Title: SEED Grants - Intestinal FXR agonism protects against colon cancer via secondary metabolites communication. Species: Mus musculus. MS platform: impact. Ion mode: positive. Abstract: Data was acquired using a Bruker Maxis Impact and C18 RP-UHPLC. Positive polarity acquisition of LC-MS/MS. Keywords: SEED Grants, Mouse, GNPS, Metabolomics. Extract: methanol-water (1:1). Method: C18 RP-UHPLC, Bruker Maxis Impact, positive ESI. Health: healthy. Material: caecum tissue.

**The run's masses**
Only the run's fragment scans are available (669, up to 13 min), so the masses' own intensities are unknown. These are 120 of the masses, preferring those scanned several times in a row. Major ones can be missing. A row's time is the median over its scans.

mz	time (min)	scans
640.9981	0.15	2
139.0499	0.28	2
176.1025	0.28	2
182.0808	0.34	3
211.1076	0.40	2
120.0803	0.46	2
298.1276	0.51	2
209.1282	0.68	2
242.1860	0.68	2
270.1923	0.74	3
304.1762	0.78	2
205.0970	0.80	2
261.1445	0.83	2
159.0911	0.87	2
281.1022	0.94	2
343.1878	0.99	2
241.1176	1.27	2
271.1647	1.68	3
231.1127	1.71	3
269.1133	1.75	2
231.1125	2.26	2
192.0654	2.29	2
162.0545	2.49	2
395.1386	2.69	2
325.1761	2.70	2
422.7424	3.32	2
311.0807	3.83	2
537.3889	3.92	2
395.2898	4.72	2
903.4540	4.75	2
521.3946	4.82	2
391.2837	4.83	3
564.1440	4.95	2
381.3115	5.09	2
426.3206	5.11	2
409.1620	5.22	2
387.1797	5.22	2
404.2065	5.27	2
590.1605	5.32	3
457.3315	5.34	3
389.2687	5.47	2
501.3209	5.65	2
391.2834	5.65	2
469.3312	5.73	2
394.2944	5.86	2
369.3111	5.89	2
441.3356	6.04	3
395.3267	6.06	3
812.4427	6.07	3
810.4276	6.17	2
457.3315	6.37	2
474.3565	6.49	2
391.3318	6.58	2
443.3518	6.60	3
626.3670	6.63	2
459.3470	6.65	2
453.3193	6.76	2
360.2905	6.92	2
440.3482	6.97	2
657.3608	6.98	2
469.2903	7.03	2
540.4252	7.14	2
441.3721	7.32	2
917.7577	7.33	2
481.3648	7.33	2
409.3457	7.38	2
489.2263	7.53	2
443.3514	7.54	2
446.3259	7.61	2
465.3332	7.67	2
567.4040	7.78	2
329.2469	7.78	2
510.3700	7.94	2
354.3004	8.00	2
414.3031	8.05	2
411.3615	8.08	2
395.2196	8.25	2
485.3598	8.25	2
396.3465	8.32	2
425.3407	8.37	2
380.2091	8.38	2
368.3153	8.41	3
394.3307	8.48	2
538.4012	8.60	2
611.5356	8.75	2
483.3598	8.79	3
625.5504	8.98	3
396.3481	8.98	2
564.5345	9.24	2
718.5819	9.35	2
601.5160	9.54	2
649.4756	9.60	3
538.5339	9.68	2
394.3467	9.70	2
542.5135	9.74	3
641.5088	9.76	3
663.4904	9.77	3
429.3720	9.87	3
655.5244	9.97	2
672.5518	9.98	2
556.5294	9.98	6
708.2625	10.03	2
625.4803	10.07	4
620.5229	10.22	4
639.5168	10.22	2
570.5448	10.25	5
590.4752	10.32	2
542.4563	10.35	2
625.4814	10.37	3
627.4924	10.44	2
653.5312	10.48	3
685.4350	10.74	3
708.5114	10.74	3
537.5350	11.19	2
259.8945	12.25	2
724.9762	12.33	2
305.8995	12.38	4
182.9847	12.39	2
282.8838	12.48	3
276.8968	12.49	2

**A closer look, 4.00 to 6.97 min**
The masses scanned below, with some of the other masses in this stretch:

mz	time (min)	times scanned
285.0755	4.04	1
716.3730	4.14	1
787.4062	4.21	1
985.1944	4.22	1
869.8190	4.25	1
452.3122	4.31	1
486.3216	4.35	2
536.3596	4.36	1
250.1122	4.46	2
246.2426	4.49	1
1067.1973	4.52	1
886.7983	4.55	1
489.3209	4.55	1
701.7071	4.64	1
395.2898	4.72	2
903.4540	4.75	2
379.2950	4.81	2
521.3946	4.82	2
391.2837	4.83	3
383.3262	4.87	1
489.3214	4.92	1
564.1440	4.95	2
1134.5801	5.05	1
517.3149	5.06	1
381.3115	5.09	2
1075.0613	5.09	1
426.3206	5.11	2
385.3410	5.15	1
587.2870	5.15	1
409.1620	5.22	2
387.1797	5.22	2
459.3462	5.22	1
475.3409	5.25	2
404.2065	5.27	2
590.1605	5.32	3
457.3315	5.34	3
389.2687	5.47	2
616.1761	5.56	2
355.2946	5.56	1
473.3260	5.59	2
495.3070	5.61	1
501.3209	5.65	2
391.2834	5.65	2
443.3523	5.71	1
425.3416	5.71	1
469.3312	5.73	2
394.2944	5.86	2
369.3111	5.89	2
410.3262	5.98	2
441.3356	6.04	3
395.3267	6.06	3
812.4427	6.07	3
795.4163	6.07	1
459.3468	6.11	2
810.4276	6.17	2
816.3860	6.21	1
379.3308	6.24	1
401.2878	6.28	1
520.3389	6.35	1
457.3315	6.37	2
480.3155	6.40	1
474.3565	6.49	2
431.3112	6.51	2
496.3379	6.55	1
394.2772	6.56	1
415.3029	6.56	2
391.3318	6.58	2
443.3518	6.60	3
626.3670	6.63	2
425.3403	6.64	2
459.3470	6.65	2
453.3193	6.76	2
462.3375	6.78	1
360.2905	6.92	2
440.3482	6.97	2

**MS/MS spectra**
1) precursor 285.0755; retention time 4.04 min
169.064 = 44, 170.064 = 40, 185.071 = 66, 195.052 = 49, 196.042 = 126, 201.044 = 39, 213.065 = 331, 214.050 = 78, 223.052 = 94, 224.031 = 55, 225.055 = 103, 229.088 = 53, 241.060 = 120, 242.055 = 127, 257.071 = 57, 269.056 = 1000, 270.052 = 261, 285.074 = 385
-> Ion formula probably C16H13O5+. Much of the strong signal is not assigned to this ion.

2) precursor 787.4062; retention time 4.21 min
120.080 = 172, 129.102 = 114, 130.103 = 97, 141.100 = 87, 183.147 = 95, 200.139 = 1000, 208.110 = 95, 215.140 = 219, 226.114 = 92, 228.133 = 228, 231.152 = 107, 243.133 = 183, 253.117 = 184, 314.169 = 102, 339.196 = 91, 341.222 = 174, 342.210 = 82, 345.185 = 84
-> Small ions: 129.102 C6H13N2O+, 120.080 C8H10N+. No confident formula. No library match.

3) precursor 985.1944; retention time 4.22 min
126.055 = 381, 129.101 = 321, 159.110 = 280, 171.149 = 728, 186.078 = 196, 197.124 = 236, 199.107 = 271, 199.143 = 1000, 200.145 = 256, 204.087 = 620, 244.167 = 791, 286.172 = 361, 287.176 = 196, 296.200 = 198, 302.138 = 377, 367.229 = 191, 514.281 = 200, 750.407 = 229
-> Small ions: 171.149 C9H19N2O+, 126.055 C6H8NO2+. No confident formula. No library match.

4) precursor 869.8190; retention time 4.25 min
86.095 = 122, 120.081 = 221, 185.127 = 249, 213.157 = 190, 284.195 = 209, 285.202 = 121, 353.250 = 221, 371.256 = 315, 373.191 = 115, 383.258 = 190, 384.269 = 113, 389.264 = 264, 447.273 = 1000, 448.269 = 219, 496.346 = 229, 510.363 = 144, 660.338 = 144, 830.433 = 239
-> Small ions: 120.081 C8H10N+. No confident formula. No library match.

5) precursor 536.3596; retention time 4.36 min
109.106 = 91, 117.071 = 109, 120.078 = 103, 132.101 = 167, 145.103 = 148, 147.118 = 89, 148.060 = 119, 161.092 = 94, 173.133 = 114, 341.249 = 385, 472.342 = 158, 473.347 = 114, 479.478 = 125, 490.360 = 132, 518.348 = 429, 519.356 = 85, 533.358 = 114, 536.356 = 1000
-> Ion formula probably C30H50NO7+. This scan alone may not settle the call.

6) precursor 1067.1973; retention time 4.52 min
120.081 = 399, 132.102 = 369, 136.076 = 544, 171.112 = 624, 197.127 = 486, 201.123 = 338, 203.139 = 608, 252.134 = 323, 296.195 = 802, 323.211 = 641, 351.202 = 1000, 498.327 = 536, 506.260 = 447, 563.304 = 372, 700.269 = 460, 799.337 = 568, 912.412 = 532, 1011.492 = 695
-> Small ions: 171.112 C8H15N2O2+, 136.076 C8H10NO+, 120.081 C8H10N+. No confident formula. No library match.

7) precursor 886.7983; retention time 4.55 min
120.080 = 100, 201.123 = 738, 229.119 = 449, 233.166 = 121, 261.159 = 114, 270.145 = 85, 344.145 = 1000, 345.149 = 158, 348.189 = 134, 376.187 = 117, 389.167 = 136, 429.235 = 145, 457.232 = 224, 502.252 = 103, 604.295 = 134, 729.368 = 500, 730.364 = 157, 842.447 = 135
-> Small ions: 120.080 C8H10N+. No confident formula. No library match.

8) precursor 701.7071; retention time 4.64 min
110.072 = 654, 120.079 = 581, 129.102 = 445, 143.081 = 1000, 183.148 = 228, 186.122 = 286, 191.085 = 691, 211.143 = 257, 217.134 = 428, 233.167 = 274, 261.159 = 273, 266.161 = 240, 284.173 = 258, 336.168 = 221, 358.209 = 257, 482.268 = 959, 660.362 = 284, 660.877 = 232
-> Small ions: 143.081 C6H11N2O2+, 129.102 C6H13N2O+. No confident formula. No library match.

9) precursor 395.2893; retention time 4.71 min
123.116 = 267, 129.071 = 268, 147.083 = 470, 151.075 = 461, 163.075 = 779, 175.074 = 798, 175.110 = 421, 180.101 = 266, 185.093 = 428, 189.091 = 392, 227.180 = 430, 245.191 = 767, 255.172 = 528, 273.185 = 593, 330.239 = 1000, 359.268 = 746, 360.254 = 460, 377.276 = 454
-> Ion formula probably C22H39N2O4+. This spectrum alone may not be enough to confirm it.

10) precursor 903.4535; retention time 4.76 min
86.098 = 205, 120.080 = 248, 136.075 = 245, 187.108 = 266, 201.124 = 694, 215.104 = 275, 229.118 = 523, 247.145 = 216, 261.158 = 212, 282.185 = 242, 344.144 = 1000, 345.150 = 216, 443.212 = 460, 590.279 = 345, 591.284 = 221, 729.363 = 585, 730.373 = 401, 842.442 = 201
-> No confident formula. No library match.

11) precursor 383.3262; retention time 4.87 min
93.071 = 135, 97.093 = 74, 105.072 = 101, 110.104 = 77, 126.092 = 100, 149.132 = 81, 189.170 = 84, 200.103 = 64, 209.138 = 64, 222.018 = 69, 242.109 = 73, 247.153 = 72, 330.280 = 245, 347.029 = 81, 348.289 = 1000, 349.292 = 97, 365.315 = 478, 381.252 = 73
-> Ion formula probably C22H43N2O3+. Confidence 0.80.
Peak formulas, by exact mass: 149.132 C11H17+ | 330.280 C22H36NO+ loss of 2 H2O + NH3 | 348.289 C22H38NO2+ loss of H2O + NH3 | 365.315 C22H41N2O2+ loss of H2O

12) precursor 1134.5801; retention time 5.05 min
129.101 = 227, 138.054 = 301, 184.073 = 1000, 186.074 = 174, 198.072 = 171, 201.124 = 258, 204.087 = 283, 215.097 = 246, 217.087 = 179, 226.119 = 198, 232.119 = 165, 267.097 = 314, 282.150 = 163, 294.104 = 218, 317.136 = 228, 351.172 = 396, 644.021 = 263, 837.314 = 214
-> Small ions: 138.054 C7H8NO2+. No confident formula. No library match.

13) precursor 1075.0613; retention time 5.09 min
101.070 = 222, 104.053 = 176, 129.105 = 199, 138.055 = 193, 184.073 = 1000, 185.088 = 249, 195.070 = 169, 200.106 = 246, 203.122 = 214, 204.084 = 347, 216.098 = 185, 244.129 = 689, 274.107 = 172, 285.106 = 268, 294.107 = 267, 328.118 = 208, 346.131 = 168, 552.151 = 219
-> Small ions: 138.055 C7H8NO2+, 101.070 C4H9N2O+. No confident formula. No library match.

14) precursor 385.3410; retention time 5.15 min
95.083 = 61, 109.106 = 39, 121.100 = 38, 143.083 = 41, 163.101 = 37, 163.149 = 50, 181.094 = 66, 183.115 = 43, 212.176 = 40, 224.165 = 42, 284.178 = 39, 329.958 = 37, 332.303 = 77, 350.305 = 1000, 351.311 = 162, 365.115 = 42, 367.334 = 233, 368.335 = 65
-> The ion is C22H45N2O3+. This scan alone may not settle the call. Confidence 0.93.
Peak formulas, by exact mass: 163.149 C12H19+ | 350.305 C22H40NO2+ loss of H2O + NH3

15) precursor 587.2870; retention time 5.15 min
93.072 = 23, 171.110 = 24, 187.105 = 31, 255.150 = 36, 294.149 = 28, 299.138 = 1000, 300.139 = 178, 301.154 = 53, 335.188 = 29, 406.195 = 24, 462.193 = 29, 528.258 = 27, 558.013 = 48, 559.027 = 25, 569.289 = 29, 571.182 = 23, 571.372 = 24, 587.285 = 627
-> Ion formula probably C33H39N4O6+. Confidence 0.56. Class: Tetrapyrroles and derivatives.
Peak formulas, by exact mass: 299.138 C17H19N2O3+ | 301.154 C17H21N2O3+ | 587.285 precursor

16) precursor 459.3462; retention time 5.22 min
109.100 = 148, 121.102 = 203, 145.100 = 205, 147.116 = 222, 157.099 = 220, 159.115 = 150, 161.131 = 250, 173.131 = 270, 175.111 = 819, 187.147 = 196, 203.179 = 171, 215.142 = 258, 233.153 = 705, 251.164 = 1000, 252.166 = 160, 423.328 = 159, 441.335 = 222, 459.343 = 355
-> Ion formula probably C29H47O4+. This scan alone may not settle the call. Confidence 0.75.
Peak formulas, by exact mass: 109.100 C8H13+ | 121.102 C9H13+ | 147.116 C11H15+ | 161.131 C12H17+ | 173.131 C13H17+ | 175.111 C12H15O+ | 187.147 C14H19+ | 203.179 C15H23+ | 215.142 C15H19O+ | 233.153 C15H21O2+ | 251.164 C15H23O3+ | 441.335 C29H45O3+ loss of H2O | 459.343 precursor

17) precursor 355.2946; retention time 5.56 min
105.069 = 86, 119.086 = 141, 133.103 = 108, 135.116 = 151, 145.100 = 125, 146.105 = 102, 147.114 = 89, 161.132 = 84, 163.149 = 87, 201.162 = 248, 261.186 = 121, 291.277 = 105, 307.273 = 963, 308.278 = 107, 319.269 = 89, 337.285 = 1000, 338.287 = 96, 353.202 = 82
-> Ion formula probably C20H39N2O3+. Confidence 0.89.
Peak formulas, by exact mass: 105.069 C8H9+ | 119.086 C9H11+ | 135.116 C10H15+ | 145.100 C11H13+ | 161.132 C12H17+ | 307.273 C19H35N2O+ loss of CH4O2 | 337.285 C20H37N2O2+ loss of H2O

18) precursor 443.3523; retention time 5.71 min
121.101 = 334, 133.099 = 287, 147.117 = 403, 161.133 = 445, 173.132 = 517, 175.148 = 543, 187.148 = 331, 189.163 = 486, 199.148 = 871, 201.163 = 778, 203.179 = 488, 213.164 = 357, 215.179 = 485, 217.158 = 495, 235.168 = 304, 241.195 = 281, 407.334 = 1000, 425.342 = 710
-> Likely formula C29H46O3 ([M+H]+, ion C29H47O3+). Confidence 0.78.
Peak formulas, by exact mass: 121.101 C9H13+ | 147.117 C11H15+ | 161.133 C12H17+ | 173.132 C13H17+ | 175.148 C13H19+ | 187.148 C14H19+ | 189.163 C14H21+ | 199.148 C15H19+ | 201.163 C15H21+ | 203.179 C15H23+ | 215.179 C16H23+ | 217.158 C15H21O+ | 235.168 C15H23O2+ | 241.195 C18H25+ | 425.342 C29H45O2+ loss of H2O

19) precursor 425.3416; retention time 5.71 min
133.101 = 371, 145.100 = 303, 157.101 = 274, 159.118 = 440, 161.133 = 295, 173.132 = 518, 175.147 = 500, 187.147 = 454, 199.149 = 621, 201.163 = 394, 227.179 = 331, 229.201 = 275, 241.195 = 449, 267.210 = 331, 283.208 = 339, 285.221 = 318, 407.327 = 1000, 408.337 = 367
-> Elutes with scan 18, and the two masses fit one molecule, C29H46O3, as [M+H]+ there and [M+H-H2O]+ here. That would make the ion C29H45O2+.
Peak formulas, by exact mass: 133.101 C10H13+ | 145.100 C11H13+ | 157.101 C12H13+ | 161.133 C12H17+ | 173.132 C13H17+ | 175.147 C13H19+ | 199.149 C15H19+ | 201.163 C15H21+ | 227.179 C17H23+ | 241.195 C18H25+ | 267.210 C20H27+ | 285.221 C20H29O+ | 408.337 C29H44O+•

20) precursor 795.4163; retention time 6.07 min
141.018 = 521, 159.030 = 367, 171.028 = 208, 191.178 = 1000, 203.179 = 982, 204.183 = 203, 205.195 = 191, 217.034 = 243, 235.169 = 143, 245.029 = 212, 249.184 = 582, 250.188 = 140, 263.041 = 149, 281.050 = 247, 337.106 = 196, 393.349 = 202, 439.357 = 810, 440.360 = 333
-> Ion formula probably C41H63O15+. This ion alone may not settle the call. Confidence 0.63.
Peak formulas, by exact mass: 141.018 C6H5O4+ | 171.028 C7H7O5+ | 191.178 C14H23+ | 203.179 C15H23+ | 205.195 C15H25+ | 217.034 C8H9O7+ | 235.169 C15H23O2+ | 245.029 C9H9O8+ | 249.184 C16H25O2+ | 281.050 C9H13O10+ | 337.106 C20H17O5+ | 393.349 C29H45+ | 439.357 C30H47O2+

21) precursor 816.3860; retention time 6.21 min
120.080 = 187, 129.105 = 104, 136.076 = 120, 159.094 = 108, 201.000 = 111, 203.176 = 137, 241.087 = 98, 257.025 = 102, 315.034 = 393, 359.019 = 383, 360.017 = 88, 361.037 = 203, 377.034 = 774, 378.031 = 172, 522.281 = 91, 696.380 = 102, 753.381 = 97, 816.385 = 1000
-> Small ions: 136.076 C8H10NO+. No confident formula. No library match.

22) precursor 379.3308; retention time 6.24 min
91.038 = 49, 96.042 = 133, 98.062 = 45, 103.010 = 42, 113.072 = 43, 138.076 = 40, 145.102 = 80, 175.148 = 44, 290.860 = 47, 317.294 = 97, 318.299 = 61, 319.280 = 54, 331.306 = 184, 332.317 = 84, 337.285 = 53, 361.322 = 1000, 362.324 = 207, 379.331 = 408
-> Ion formula probably C23H43N2O2+.

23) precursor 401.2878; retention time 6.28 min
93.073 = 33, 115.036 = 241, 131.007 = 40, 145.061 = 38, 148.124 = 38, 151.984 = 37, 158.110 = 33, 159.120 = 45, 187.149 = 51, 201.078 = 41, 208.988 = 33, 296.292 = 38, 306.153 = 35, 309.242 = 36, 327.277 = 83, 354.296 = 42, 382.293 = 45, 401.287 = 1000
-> Small ions: 145.061 C5H9N2O3+. No confident formula. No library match.

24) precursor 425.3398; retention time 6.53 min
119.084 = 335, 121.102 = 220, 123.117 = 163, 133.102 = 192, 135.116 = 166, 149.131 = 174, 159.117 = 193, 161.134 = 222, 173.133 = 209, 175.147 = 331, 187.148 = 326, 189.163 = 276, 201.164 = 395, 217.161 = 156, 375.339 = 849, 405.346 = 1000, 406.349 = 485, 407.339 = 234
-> Ion formula probably C29H45O2+. This ion alone may not settle the call. Much of the strong signal is not assigned to this ion.

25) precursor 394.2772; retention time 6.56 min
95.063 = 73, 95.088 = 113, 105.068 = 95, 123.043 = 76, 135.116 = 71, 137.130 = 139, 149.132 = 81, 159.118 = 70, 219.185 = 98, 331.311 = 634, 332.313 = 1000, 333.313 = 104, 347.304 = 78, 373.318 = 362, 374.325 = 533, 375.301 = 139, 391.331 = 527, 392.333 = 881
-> Small ions: 149.132 C11H17+, 135.116 C10H15+. No confident formula. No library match.

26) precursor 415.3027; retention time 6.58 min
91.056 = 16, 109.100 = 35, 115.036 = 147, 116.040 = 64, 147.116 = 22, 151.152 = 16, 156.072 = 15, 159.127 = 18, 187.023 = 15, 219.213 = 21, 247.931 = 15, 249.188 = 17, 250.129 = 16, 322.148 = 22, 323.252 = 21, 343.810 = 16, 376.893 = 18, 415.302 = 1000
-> The ion is C21H44NaO6+. This scan alone may not settle the call.

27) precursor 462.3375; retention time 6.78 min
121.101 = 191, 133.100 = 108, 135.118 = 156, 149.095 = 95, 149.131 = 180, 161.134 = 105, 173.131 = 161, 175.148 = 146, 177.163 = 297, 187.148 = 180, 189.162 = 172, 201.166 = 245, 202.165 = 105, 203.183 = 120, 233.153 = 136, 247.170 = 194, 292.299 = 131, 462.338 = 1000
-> Small ions: 133.100 C10H13+, 121.101 C9H13+. No confident formula. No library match.

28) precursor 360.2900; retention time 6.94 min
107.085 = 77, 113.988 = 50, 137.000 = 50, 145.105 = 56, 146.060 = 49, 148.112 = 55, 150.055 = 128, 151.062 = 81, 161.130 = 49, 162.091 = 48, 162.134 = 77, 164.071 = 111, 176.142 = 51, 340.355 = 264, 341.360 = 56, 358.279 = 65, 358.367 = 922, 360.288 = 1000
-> Ion formula probably C23H38NO2+. This scan alone may not settle the call.

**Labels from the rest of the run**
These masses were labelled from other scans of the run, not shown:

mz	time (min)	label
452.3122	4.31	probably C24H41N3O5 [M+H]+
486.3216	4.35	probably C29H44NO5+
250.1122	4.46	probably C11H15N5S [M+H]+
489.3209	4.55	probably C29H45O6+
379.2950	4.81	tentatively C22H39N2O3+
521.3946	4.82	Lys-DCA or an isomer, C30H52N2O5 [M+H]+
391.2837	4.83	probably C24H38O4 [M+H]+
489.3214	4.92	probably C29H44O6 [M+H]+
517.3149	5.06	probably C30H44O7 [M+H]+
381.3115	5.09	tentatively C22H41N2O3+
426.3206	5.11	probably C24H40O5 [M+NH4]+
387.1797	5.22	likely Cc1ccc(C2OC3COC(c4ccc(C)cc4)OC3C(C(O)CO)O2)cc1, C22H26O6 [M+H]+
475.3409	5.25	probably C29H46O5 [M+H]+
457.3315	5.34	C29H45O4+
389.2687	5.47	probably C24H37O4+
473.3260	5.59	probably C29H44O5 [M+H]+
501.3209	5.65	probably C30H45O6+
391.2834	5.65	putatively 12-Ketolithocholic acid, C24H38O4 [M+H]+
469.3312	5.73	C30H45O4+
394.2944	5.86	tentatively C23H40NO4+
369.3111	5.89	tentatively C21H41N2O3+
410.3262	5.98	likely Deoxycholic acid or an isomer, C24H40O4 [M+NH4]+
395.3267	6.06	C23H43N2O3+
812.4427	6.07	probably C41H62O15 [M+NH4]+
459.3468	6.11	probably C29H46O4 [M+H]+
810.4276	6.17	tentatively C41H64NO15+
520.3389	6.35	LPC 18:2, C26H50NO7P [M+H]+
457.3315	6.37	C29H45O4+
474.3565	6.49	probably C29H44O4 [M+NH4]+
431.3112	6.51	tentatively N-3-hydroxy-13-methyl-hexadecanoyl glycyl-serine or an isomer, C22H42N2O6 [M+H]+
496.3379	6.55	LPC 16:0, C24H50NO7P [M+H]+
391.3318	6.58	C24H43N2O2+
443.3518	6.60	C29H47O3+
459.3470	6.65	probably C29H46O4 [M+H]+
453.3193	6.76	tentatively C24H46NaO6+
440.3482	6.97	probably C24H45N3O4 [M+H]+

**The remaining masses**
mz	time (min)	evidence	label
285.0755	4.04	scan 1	tentatively C16H13O5+ (the spectrum may be mixed)
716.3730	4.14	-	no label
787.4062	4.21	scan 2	no label
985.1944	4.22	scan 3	no label
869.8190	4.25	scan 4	no label
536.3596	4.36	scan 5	tentatively C30H50NO7+
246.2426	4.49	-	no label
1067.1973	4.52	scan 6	no label
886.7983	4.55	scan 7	no label
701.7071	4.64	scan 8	no label
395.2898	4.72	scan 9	tentatively C22H39N2O4+
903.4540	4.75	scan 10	no label
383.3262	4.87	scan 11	tentatively C22H43N2O3+
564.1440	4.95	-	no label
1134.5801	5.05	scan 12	no label
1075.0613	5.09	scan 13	no label
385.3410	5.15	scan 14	probably C22H45N2O3+
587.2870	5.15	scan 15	tentatively C33H39N4O6+
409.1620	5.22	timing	probably [M+Na]+ of the molecule that gives 387.1797 (C22H26O6)
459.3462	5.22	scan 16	tentatively C29H47O4+
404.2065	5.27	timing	probably [M+NH4]+ of the molecule that gives 387.1797 (C22H26O6)
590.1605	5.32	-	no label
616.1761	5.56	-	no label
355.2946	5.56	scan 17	tentatively C20H39N2O3+
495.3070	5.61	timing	probably [M+Na]+ of the molecule that gives 473.3260 (C29H44O5)
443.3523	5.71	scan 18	probably C29H46O3 [M+H]+
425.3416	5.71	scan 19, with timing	probably [M+H-H2O]+ of the molecule that gives 443.3523 (C29H46O3)
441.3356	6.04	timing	probably [M+H-H2O]+ of the molecule that gives 459.3468 (C29H46O4)
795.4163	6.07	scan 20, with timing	probably [M+H]+ of the molecule that gives 812.4427 (C41H62O15)
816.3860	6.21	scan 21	no label
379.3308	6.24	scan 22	tentatively C23H43N2O2+
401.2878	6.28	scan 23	no label
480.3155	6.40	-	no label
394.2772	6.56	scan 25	no label
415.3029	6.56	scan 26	probably C21H44NaO6+
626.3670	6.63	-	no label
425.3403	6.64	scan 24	tentatively C29H45O2+ (the spectrum may be mixed)
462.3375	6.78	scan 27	no label
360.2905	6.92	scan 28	tentatively C23H38NO2+

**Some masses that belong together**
- At 5.22 min, 3 masses probably come from one molecule, likely Cc1ccc(C2OC3COC(c4ccc(C)cc4)OC3C(C(O)CO)O2)cc1 (C22H26O6): 387.1797 [M+H]+, 409.1620 [M+Na]+ and 404.2065 [M+NH4]+.
- At 5.59 min, 2 masses probably come from one molecule, C29H44O5: 473.3260 [M+H]+ and 495.3070 [M+Na]+.
- At 5.71 min, 2 masses probably come from one molecule, C29H46O3: 443.3523 [M+H]+ and 425.3416 [M+H-H2O]+.
- At 6.07 min, 2 masses probably come from one molecule, C41H62O15: 812.4427 [M+NH4]+ and 795.4163 [M+H]+.
- At 6.11 min, 2 masses probably come from one molecule, C29H46O4: 459.3468 [M+H]+ and 441.3356 [M+H-H2O]+.